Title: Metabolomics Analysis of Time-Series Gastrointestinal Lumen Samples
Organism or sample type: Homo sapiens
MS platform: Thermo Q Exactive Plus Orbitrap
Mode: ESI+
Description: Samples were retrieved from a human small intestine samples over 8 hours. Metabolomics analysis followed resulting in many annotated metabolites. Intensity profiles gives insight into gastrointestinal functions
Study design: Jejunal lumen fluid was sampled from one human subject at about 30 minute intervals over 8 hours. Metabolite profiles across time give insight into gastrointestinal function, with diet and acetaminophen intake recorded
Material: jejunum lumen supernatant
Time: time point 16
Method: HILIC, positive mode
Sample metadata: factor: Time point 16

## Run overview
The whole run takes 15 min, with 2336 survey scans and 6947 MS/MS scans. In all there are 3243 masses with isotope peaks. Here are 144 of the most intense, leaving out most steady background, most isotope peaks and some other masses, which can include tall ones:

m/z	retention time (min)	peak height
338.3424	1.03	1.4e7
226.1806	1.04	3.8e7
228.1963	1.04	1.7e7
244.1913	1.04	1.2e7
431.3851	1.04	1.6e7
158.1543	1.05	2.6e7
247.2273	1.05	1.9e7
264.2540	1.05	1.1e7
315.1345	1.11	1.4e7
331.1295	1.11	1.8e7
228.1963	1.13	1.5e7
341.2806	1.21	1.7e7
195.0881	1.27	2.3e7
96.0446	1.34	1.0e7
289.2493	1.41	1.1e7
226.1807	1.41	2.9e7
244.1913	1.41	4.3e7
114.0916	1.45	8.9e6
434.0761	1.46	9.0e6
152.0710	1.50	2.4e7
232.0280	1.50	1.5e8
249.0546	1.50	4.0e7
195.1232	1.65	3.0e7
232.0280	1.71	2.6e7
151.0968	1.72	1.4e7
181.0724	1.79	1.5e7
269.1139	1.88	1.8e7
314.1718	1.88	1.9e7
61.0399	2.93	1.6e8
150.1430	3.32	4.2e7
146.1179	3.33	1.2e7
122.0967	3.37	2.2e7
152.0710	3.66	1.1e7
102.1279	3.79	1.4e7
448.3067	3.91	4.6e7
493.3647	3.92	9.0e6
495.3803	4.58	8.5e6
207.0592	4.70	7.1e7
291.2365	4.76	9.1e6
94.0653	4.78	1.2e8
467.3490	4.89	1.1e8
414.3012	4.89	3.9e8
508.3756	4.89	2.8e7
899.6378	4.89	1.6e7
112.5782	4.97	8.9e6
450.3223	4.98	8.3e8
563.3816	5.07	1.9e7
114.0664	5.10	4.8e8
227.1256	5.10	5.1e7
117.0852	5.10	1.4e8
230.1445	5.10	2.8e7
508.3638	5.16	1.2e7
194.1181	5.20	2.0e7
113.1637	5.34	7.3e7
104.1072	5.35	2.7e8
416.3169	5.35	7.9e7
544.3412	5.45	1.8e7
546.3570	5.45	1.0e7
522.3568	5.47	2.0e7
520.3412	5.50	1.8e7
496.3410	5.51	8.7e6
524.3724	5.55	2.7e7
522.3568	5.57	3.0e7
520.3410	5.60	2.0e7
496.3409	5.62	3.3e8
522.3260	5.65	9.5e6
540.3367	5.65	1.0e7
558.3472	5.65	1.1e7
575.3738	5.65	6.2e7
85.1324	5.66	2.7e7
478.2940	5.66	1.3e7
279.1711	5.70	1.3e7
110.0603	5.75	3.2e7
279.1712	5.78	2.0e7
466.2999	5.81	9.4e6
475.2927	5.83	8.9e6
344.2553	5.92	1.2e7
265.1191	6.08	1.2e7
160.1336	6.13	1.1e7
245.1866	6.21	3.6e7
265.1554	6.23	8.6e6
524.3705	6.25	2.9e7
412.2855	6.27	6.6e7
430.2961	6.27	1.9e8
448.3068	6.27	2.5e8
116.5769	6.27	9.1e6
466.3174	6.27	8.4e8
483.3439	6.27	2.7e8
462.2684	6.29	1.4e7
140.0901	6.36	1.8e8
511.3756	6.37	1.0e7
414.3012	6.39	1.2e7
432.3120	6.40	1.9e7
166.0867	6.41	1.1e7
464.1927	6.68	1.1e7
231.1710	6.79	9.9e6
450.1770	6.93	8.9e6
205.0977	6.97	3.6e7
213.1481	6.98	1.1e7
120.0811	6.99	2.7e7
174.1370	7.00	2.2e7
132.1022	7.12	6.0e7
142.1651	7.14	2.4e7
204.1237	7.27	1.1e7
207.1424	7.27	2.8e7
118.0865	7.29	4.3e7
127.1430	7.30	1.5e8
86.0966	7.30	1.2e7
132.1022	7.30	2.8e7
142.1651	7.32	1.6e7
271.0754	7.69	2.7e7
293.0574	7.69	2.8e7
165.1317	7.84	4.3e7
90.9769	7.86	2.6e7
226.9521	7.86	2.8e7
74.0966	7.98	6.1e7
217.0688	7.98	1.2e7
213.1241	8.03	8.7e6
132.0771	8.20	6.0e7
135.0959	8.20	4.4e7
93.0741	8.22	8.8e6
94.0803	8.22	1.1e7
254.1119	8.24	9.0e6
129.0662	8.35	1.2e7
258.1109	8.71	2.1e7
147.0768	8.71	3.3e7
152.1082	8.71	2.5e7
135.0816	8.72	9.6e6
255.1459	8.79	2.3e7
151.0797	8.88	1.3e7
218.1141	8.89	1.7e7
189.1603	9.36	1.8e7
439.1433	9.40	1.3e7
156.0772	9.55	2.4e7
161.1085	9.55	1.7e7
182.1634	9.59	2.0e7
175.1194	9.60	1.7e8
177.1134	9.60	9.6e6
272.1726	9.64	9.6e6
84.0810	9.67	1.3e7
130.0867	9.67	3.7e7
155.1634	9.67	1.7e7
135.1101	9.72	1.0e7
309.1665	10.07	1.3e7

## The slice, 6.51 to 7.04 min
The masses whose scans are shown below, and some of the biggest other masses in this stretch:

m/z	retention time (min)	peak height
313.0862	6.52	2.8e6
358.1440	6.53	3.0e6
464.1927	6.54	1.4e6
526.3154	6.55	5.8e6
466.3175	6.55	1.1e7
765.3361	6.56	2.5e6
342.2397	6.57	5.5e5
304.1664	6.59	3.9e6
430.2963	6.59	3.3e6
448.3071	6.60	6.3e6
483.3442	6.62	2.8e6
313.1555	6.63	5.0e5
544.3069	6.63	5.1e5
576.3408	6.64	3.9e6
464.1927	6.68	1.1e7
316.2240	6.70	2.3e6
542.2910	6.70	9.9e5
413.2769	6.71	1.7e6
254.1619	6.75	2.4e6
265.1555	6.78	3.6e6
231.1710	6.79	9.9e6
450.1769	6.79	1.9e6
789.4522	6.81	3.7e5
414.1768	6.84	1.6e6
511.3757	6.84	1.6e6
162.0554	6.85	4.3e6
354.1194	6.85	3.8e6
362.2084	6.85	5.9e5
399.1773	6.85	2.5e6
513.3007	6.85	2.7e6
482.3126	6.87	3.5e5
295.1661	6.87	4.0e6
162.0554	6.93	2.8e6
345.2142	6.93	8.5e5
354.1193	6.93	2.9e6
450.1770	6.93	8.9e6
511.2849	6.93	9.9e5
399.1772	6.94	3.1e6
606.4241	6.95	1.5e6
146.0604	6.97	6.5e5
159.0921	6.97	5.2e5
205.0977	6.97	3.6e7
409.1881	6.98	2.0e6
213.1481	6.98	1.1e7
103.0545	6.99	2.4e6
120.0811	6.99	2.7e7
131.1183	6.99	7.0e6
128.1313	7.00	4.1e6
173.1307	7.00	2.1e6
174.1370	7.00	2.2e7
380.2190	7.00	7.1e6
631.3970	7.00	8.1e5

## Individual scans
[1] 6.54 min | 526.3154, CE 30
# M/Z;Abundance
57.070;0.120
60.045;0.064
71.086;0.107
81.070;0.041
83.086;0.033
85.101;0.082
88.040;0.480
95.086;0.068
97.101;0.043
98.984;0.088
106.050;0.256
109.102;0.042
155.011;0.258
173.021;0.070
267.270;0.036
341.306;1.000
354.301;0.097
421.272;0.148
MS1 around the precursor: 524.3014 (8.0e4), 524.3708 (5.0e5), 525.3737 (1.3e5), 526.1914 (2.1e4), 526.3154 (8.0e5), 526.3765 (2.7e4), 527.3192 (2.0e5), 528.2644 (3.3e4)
A weak lead: LPS 18:0, C24H48NO9P, [M+H]+. Estimated probability 0.70.
Fragment ions: m/z 421.272 C21H42O6P+ | m/z 354.301 C21H40NO3+ | m/z 341.306 C21H41O3+ | m/z 173.021 C3H10O6P+ | m/z 155.011 C3H8O5P+ | m/z 109.102 C8H13+ | m/z 106.050 C3H8NO3+ | m/z 98.984 H4O4P+ | m/z 97.101 C7H13+ | m/z 95.086 C7H11+ | m/z 88.040 C3H6NO2+ | m/z 85.101 C6H13+ | m/z 81.070 C6H9+ | m/z 71.086 C5H11+ | m/z 60.045 C2H6NO+ | m/z 57.070 C4H9+

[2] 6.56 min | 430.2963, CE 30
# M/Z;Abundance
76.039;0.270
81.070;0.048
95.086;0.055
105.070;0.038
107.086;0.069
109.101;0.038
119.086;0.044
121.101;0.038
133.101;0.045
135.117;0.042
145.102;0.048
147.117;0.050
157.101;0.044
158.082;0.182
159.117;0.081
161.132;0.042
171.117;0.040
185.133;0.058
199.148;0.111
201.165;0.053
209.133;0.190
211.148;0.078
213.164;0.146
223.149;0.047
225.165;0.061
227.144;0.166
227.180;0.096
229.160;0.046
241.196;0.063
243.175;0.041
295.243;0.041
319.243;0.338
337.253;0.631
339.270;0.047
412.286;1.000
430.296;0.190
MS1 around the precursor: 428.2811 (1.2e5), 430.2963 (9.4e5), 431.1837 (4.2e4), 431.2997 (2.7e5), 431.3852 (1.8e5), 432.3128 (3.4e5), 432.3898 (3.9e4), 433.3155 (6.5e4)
Ion formula C26H40NO4+; adduct and structure open. Estimated probability 1.00.
Fragment ions: m/z 430.296 C26H40NO4+ (precursor) | m/z 412.286 C26H38NO3+ (H2O lost) | m/z 337.253 C24H33O+ (C2H7NO3 lost) | m/z 319.243 C24H31+ | m/z 295.243 C22H31+ | m/z 243.175 C17H23O+ | m/z 241.196 C18H25+ | m/z 229.160 C16H21O+ | m/z 227.180 C17H23+ | m/z 227.144 C16H19O+ | m/z 225.165 C17H21+ | m/z 223.149 C17H19+ | m/z 213.164 C16H21+ | m/z 211.148 C16H19+ | m/z 209.133 C16H17+ | m/z 201.165 C15H21+ | m/z 199.148 C15H19+ | m/z 185.133 C14H17+ | m/z 171.117 C13H15+ | m/z 161.132 C12H17+ | m/z 159.117 C12H15+ | m/z 158.082 C7H12NO3+ | m/z 157.101 C12H13+ | m/z 147.117 C11H15+ | m/z 145.102 C11H13+ | m/z 135.117 C10H15+ | m/z 133.101 C10H13+ | m/z 119.086 C9H11+ | m/z 107.086 C8H11+ | m/z 95.086 C7H11+ | m/z 81.070 C6H9+ | m/z 76.039 C2H6NO2+

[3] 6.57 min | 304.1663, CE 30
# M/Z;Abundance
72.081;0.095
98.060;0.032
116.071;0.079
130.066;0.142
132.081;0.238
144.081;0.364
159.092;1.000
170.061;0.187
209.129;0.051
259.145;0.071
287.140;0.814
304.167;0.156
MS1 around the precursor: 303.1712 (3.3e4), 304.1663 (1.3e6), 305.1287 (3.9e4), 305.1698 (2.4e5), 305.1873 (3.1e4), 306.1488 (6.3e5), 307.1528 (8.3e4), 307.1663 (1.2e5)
[M+H]+ of C16H21N3O3; probably tryptophylvaline, CC(C)C(NC(=O)C(N)Cc1c[nH]c2ccccc12)C(=O)O or a near isomer. Estimated probability 0.75.
Fragment ions: m/z 304.167 C16H22N3O3+ (precursor) | m/z 287.140 C16H19N2O3+ (NH3 lost) | m/z 259.145 C15H19N2O2+ (CH3NO lost) | m/z 209.129 C11H17N2O2+ (C5H5NO lost) | m/z 170.061 C11H8NO+ | m/z 159.092 C10H11N2+ | m/z 144.081 C10H10N+ | m/z 132.081 C9H10N+ | m/z 130.066 C9H8N+ | m/z 116.071 C5H10NO2+ | m/z 72.081 C4H10N+

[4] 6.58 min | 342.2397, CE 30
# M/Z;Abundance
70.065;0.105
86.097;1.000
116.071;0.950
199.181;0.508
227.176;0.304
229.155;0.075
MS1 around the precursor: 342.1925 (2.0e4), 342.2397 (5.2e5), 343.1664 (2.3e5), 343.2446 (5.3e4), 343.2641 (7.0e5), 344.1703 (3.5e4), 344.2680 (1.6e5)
Tentatively Ile-Ile-Pro, CCC(C)C(N)C(=O)NC(C(=O)N1CCCC1C(=O)O)C(C)CC or a related isomer (C17H31N3O4, [M+H]+). Estimated probability 0.53. Class: Carboxylic acids and derivatives.
Fragment ions: m/z 229.155 C11H21N2O3+ | m/z 227.176 C12H23N2O2+ | m/z 199.181 C11H23N2O+ | m/z 116.071 C5H10NO2+ | m/z 86.097 C5H12N+ | m/z 70.065 C4H8N+
Candidates for C17H31N3O4 [M+H]+, with the chance of each: Ile-Ile-Pro, CCC(C)C(N)C(=O)NC(C(=O)N1CCCC1C(=O)O)C(C)CC 0.25 | Ile-Leu-Pro, CCC(C)C(N)C(=O)NC(CC(C)C)C(=O)N1CCCC1C(=O)O 0.08 | Leu-Ile-Pro, CCC(C)C(NC(=O)C(N)CC(C)C)C(=O)N1CCCC1C(=O)O 0.05 | Leu-Leu-Pro, CC(C)CC(N)C(=O)NC(CC(C)C)C(=O)N1CCCC1C(=O)O 0.05 | other 0.57

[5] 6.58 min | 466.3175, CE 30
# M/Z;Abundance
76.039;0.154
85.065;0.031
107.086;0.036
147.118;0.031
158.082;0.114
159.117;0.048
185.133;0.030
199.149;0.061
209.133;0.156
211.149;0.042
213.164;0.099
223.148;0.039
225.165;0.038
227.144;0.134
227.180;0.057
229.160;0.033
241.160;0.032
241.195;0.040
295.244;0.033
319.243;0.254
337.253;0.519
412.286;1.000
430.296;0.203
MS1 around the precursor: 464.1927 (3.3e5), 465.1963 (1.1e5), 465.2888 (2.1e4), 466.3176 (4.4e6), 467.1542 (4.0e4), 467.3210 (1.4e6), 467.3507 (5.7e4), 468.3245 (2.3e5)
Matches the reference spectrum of glycocholic acid. Formula C26H43NO6, ion [M+H]+, structure CC(CCC(=O)NCC(=O)O)C1CCC2C3C(O)CC4CC(O)CCC4(C)C3CC(O)C12C.
Fragment ions: m/z 430.296 C26H40NO4+ (2 H2O lost) | m/z 412.286 C26H38NO3+ (3 H2O lost) | m/z 337.253 C24H33O+ | m/z 319.243 C24H31+ | m/z 241.195 C18H25+ | m/z 229.160 C16H21O+ | m/z 227.180 C17H23+ | m/z 227.144 C16H19O+ | m/z 223.148 C17H19+ | m/z 213.164 C16H21+ | m/z 211.149 C16H19+ | m/z 209.133 C16H17+ | m/z 199.149 C15H19+ | m/z 185.133 C14H17+ | m/z 159.117 C12H15+ | m/z 158.082 C7H12NO3+ (*C(C)CCC(=O)NCC(=O)O) | m/z 147.118 C11H15+ | m/z 107.086 C8H11+ | m/z 85.065 C5H9O+ | m/z 76.039 C2H6NO2+

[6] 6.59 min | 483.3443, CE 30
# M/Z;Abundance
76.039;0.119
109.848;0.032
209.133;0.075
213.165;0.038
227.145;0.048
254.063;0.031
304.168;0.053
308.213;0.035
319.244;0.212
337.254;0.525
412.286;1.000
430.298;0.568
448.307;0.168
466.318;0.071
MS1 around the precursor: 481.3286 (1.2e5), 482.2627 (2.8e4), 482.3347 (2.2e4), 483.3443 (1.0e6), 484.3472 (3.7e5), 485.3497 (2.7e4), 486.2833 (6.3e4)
C26H43NO6, [M+NH4]+: glycocholic acid or an isomer (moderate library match). CC(CCC(=O)NCC(=O)O)C1CCC2C3C(O)CC4CC(O)CCC4(C)C3CC(O)C12C.
Fragment ions: m/z 412.286 C26H38NO3+ | m/z 337.254 C24H33O+ | m/z 319.244 C24H31+ | m/z 213.165 C16H21+ | m/z 209.133 C16H17+ | m/z 76.039 C2H6NO2+

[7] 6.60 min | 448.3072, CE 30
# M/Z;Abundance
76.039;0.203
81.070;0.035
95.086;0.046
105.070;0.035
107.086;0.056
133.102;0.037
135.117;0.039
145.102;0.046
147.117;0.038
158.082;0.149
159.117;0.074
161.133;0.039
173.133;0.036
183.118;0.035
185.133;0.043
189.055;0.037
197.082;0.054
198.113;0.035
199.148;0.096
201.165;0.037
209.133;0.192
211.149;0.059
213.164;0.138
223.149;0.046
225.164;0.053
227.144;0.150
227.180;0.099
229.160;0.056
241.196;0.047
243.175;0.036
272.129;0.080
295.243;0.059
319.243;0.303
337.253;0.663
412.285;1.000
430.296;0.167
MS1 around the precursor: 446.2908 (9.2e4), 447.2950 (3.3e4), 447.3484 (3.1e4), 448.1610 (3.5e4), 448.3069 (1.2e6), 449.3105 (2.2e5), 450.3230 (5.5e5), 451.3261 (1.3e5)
Ion formula C26H42NO5+; adduct and structure open. Estimated probability 1.00.
Fragment ions: m/z 430.296 C26H40NO4+ (H2O lost) | m/z 412.285 C26H38NO3+ (2 H2O lost) | m/z 337.253 C24H33O+ | m/z 319.243 C24H31+ | m/z 295.243 C22H31+ | m/z 241.196 C18H25+ | m/z 229.160 C16H21O+ | m/z 227.180 C17H23+ | m/z 227.144 C16H19O+ | m/z 225.164 C17H21+ | m/z 223.149 C17H19+ | m/z 213.164 C16H21+ | m/z 211.149 C16H19+ | m/z 209.133 C16H17+ | m/z 199.148 C15H19+ | m/z 197.082 C10H13O4+ | m/z 185.133 C14H17+ | m/z 159.117 C12H15+ | m/z 158.082 C7H12NO3+ | m/z 145.102 C11H13+ | m/z 107.086 C8H11+ | m/z 95.086 C7H11+ | m/z 76.039 C2H6NO2+

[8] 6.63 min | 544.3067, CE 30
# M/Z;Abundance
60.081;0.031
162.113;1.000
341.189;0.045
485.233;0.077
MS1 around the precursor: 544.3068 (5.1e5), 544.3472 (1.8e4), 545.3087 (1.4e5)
Ranked ion formulas (unconfirmed): C34H42NO5+, score 0.63. Assuming C34H42NO5+: assigned ions: 485.233 C31H33O5+, 162.113 C7H16NO3+.

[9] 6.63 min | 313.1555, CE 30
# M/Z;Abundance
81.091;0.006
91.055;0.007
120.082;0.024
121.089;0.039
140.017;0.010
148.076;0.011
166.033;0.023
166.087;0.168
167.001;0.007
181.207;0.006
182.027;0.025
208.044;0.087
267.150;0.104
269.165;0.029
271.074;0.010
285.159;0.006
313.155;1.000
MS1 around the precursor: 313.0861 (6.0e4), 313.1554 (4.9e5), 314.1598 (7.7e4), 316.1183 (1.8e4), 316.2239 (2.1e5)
Ion C18H21N2O3+, likely [M+H]+ of C18H20N2O3; structure open. Estimated probability 0.85.
Fragment ions: m/z 313.155 C18H21N2O3+ (precursor) | m/z 269.165 C17H21N2O+ (CO2 lost) | m/z 267.150 C17H19N2O+ (CH2O2 lost) | m/z 166.087 C9H12NO2+ | m/z 148.076 C9H10NO+ | m/z 121.089 C8H11N+• | m/z 120.082 C8H10N+ | m/z 91.055 C7H7+

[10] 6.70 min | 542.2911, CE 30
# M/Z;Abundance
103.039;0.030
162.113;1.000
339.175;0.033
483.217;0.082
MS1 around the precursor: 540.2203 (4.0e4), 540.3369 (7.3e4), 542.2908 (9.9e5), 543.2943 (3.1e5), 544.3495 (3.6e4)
Ranked ion formulas (unconfirmed): C34H40NO5+, score 0.76; C26H44N3O7S+, score 0.17. Assuming C34H40NO5+: assigned product ions: 483.217 C31H31O5+, 162.113 C7H16NO3+.

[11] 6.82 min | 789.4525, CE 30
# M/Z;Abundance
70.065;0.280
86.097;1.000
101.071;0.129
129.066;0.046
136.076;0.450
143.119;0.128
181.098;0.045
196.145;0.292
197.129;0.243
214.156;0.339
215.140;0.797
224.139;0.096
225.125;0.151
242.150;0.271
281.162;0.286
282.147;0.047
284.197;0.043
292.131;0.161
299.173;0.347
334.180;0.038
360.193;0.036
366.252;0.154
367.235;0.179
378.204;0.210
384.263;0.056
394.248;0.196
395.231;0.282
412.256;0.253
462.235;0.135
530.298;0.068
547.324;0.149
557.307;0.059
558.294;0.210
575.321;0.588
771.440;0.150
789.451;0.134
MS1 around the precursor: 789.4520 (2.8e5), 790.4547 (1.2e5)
Ion C38H61N8O10+, likely [M+H]+ of C38H60N8O10; structure open. Estimated probability 0.78.
Fragment ions: m/z 789.451 C38H61N8O10+ (precursor) | m/z 771.440 C38H59N8O9+ (H2O lost) | m/z 575.321 C28H43N6O7+ | m/z 558.294 C28H40N5O7+ | m/z 367.235 C18H31N4O4+ | m/z 284.197 C14H26N3O3+ | m/z 282.147 C14H16N7+ | m/z 281.162 C13H21N4O3+ | m/z 242.150 C9H18N6O2+• | m/z 225.125 C11H17N2O3+ | m/z 224.139 C11H18N3O2+ | m/z 215.140 C10H19N2O3+ | m/z 214.156 C10H20N3O2+ | m/z 197.129 C10H17N2O2+ | m/z 196.145 C10H18N3O+ | m/z 181.098 C9H13N2O2+ | m/z 143.119 C7H15N2O+ | m/z 136.076 C8H10NO+ | m/z 129.066 C5H9N2O2+ | m/z 101.071 C4H9N2O+ | m/z 86.097 C5H12N+ | m/z 70.065 C4H8N+

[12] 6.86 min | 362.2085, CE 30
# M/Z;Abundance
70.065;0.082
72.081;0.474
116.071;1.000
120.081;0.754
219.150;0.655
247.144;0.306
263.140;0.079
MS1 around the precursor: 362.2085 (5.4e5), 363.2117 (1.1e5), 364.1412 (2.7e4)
Tentatively Phe-Val-Pro, CC(C)C(NC(=O)C(N)Cc1ccccc1)C(=O)N1CCCC1C(=O)O or a related isomer (C19H27N3O4, [M+H]+). Estimated probability 0.51. Class: Carboxylic acids and derivatives.
Fragment ions: m/z 263.140 C14H19N2O3+ (C5H9NO lost) | m/z 247.144 C14H19N2O2+ | m/z 219.150 C13H19N2O+ | m/z 120.081 C8H10N+ | m/z 116.071 C5H10NO2+ | m/z 72.081 C4H10N+ | m/z 70.065 C4H8N+
Candidates for C19H27N3O4 [M+H]+, with the chance of each: Phe-Val-Pro, CC(C)C(NC(=O)C(N)Cc1ccccc1)C(=O)N1CCCC1C(=O)O 0.09 | Val-Phe-Pro, CC(C)C(N)C(=O)NC(Cc1ccccc1)C(=O)N1CCCC1C(=O)O 0.07 | other 0.84

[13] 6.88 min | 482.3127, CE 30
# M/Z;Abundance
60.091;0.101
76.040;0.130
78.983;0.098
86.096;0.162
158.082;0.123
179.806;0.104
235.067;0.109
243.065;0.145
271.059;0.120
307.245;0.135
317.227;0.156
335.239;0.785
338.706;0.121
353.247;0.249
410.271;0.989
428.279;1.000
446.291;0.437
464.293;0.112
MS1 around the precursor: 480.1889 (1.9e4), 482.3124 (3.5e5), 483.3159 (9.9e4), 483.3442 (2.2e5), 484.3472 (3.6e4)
Ion C26H44NO7+, likely [M+H]+ of C26H43NO7; structure open. Estimated probability 0.87. Class: Steroids and steroid derivatives.
Fragment ions: m/z 446.291 C26H40NO5+ (2 H2O lost) | m/z 428.279 C23H40O7+• | m/z 410.271 C26H36NO3+ | m/z 317.227 C24H29+ | m/z 158.082 C7H12NO3+ | m/z 86.096 C5H12N+ | m/z 76.040 C2H6NO2+

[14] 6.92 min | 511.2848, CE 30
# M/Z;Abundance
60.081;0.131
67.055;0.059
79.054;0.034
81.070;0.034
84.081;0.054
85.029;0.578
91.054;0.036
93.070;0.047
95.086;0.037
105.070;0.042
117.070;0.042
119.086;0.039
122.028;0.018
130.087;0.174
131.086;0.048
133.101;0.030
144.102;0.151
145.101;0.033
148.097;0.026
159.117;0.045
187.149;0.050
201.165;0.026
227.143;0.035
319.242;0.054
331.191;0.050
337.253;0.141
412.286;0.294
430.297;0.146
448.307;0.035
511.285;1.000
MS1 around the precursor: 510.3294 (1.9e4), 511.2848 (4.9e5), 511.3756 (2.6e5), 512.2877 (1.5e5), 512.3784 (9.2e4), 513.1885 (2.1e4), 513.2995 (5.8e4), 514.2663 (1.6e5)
Small ions: 159.117 C12H15+, 145.101 C11H13+, 144.102 C7H14NO2+, 133.101 C10H13+, 131.086 C10H11+, 130.087 C6H12NO2+, 119.086 C9H11+, 117.070 C9H9+, 105.070 C8H9+, 95.086 C7H11+, 93.070 C7H9+, 91.054 C7H7+, 85.029 C4H5O2+, 84.081 C5H10N+, 81.070 C6H9+, 79.054 C6H7+, 67.055 C5H7+, 60.081 C3H10N+.

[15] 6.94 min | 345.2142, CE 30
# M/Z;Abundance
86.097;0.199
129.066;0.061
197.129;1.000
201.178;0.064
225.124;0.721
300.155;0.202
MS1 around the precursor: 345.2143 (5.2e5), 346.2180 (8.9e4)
Ion C15H29N4O5+, likely [M+NH4]+ of C15H25N3O5; structure open. Estimated probability 0.70.
Fragment ions: m/z 225.124 C11H17N2O3+ | m/z 197.129 C10H17N2O2+ | m/z 129.066 C5H9N2O2+ | m/z 86.097 C5H12N+
Candidates for C15H25N3O5 [M+NH4]+, with the chance of each: CCOC(=O)CNC(=O)C(CC(C)C)NC(=O)C1CCC(=O)N1 0.06 | CCOC(=O)CNC(=O)C(NC(=O)C1CCC(=O)N1)C(C)CC (in silico) 0.05 | other 0.89

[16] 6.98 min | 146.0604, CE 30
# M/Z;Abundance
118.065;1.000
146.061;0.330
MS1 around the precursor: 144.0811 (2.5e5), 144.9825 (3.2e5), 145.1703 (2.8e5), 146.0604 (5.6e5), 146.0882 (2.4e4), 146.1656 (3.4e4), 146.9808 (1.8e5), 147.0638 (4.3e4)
Ion formula C9H8NO+; adduct and structure open. A better scan would help confirm this. Estimated probability 0.98.
Fragment ions: m/z 146.061 C9H8NO+ (precursor) | m/z 118.065 C8H8N+ (CO lost)

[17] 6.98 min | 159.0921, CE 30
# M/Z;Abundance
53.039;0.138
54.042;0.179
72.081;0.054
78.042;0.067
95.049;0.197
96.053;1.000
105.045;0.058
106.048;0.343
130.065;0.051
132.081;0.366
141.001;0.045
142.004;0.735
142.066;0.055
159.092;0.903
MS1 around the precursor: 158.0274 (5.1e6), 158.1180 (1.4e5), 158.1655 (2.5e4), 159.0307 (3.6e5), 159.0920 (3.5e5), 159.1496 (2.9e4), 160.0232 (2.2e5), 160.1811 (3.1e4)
Ion formula C10H11N2+; adduct and structure open. Possibly formed in the source. Some main peaks are unassigned, so the spectrum may be mixed. The spectrum may be mixed.

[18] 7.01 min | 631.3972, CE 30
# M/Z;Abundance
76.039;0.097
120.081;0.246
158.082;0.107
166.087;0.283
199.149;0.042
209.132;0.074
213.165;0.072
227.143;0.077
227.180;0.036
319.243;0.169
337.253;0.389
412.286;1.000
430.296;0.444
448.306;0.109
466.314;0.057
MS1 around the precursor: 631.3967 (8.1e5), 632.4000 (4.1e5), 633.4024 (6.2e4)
Tentative composition C35H55N2O8+. Estimated probability 0.76.
Fragment ions: m/z 448.306 C26H42NO5+ | m/z 430.296 C26H40NO4+ | m/z 412.286 C26H38NO3+ | m/z 337.253 C24H33O+ | m/z 319.243 C24H31+ | m/z 227.143 C16H19O+ | m/z 213.165 C16H21+ | m/z 209.132 C16H17+ | m/z 199.149 C15H19+ | m/z 166.087 C9H12NO2+ | m/z 158.082 C7H12NO3+ | m/z 120.081 C8H10N+ | m/z 76.039 C2H6NO2+

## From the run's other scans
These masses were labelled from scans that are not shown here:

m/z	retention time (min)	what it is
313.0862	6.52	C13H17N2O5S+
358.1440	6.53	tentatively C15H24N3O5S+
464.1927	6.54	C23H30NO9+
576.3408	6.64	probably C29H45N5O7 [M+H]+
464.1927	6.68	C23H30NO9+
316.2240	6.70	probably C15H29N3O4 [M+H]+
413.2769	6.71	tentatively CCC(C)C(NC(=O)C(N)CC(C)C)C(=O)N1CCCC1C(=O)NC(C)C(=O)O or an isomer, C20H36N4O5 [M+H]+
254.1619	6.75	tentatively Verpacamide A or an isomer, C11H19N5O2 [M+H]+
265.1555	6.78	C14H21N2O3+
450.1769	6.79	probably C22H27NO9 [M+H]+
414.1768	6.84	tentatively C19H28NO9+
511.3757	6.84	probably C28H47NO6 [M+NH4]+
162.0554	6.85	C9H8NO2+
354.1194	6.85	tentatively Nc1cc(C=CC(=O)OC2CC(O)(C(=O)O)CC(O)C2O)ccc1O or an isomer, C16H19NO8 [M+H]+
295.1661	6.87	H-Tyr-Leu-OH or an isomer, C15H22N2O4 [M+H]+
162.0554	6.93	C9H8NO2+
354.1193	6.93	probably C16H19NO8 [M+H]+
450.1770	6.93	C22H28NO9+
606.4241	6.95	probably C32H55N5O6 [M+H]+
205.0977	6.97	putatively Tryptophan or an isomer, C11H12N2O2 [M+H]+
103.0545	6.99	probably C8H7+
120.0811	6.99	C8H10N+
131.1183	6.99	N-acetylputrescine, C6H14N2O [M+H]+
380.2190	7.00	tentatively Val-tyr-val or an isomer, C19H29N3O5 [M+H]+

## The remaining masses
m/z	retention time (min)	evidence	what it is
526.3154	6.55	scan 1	tentatively LPS 18:0, C24H48NO9P [M+H]+
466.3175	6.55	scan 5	putatively glycocholic acid, C26H43NO6 [M+H]+
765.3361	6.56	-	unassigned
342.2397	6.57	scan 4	tentatively Ile-Ile-Pro or an isomer, C17H31N3O4 [M+H]+
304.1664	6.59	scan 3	likely tryptophylvaline or an isomer, C16H21N3O3 [M+H]+
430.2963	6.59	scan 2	C26H40NO4+
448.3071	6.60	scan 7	C26H42NO5+
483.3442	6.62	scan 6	tentatively glycocholic acid or an isomer, C26H43NO6 [M+NH4]+
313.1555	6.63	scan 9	probably C18H20N2O3 [M+H]+
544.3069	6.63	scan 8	unassigned
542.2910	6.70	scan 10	unassigned
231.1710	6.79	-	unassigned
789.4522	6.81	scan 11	probably C38H60N8O10 [M+H]+
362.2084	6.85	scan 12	tentatively Phe-Val-Pro or an isomer, C19H27N3O4 [M+H]+
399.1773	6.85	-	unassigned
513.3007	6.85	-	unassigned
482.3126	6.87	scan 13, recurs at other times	probably C26H43NO7 [M+H]+ (perhaps background, or a peak's tail)
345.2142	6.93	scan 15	probably C15H25N3O5 [M+NH4]+
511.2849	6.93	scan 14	unassigned
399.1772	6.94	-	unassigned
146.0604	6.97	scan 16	probably C9H8NO+
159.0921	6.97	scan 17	probably C10H11N2+ (the spectrum may be mixed)
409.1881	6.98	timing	probably [2M+H]+ of the molecule that gives 205.0977 (putatively Tryptophan or an isomer)
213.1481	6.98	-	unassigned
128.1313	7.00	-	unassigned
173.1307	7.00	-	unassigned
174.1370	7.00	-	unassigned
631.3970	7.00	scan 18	tentatively C35H55N2O8+

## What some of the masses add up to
- At 6.97 min, 2 masses probably come from one molecule, putatively Tryptophan or an isomer (C11H12N2O2): 205.0977 [M+H]+ and 409.1881 [2M+H]+.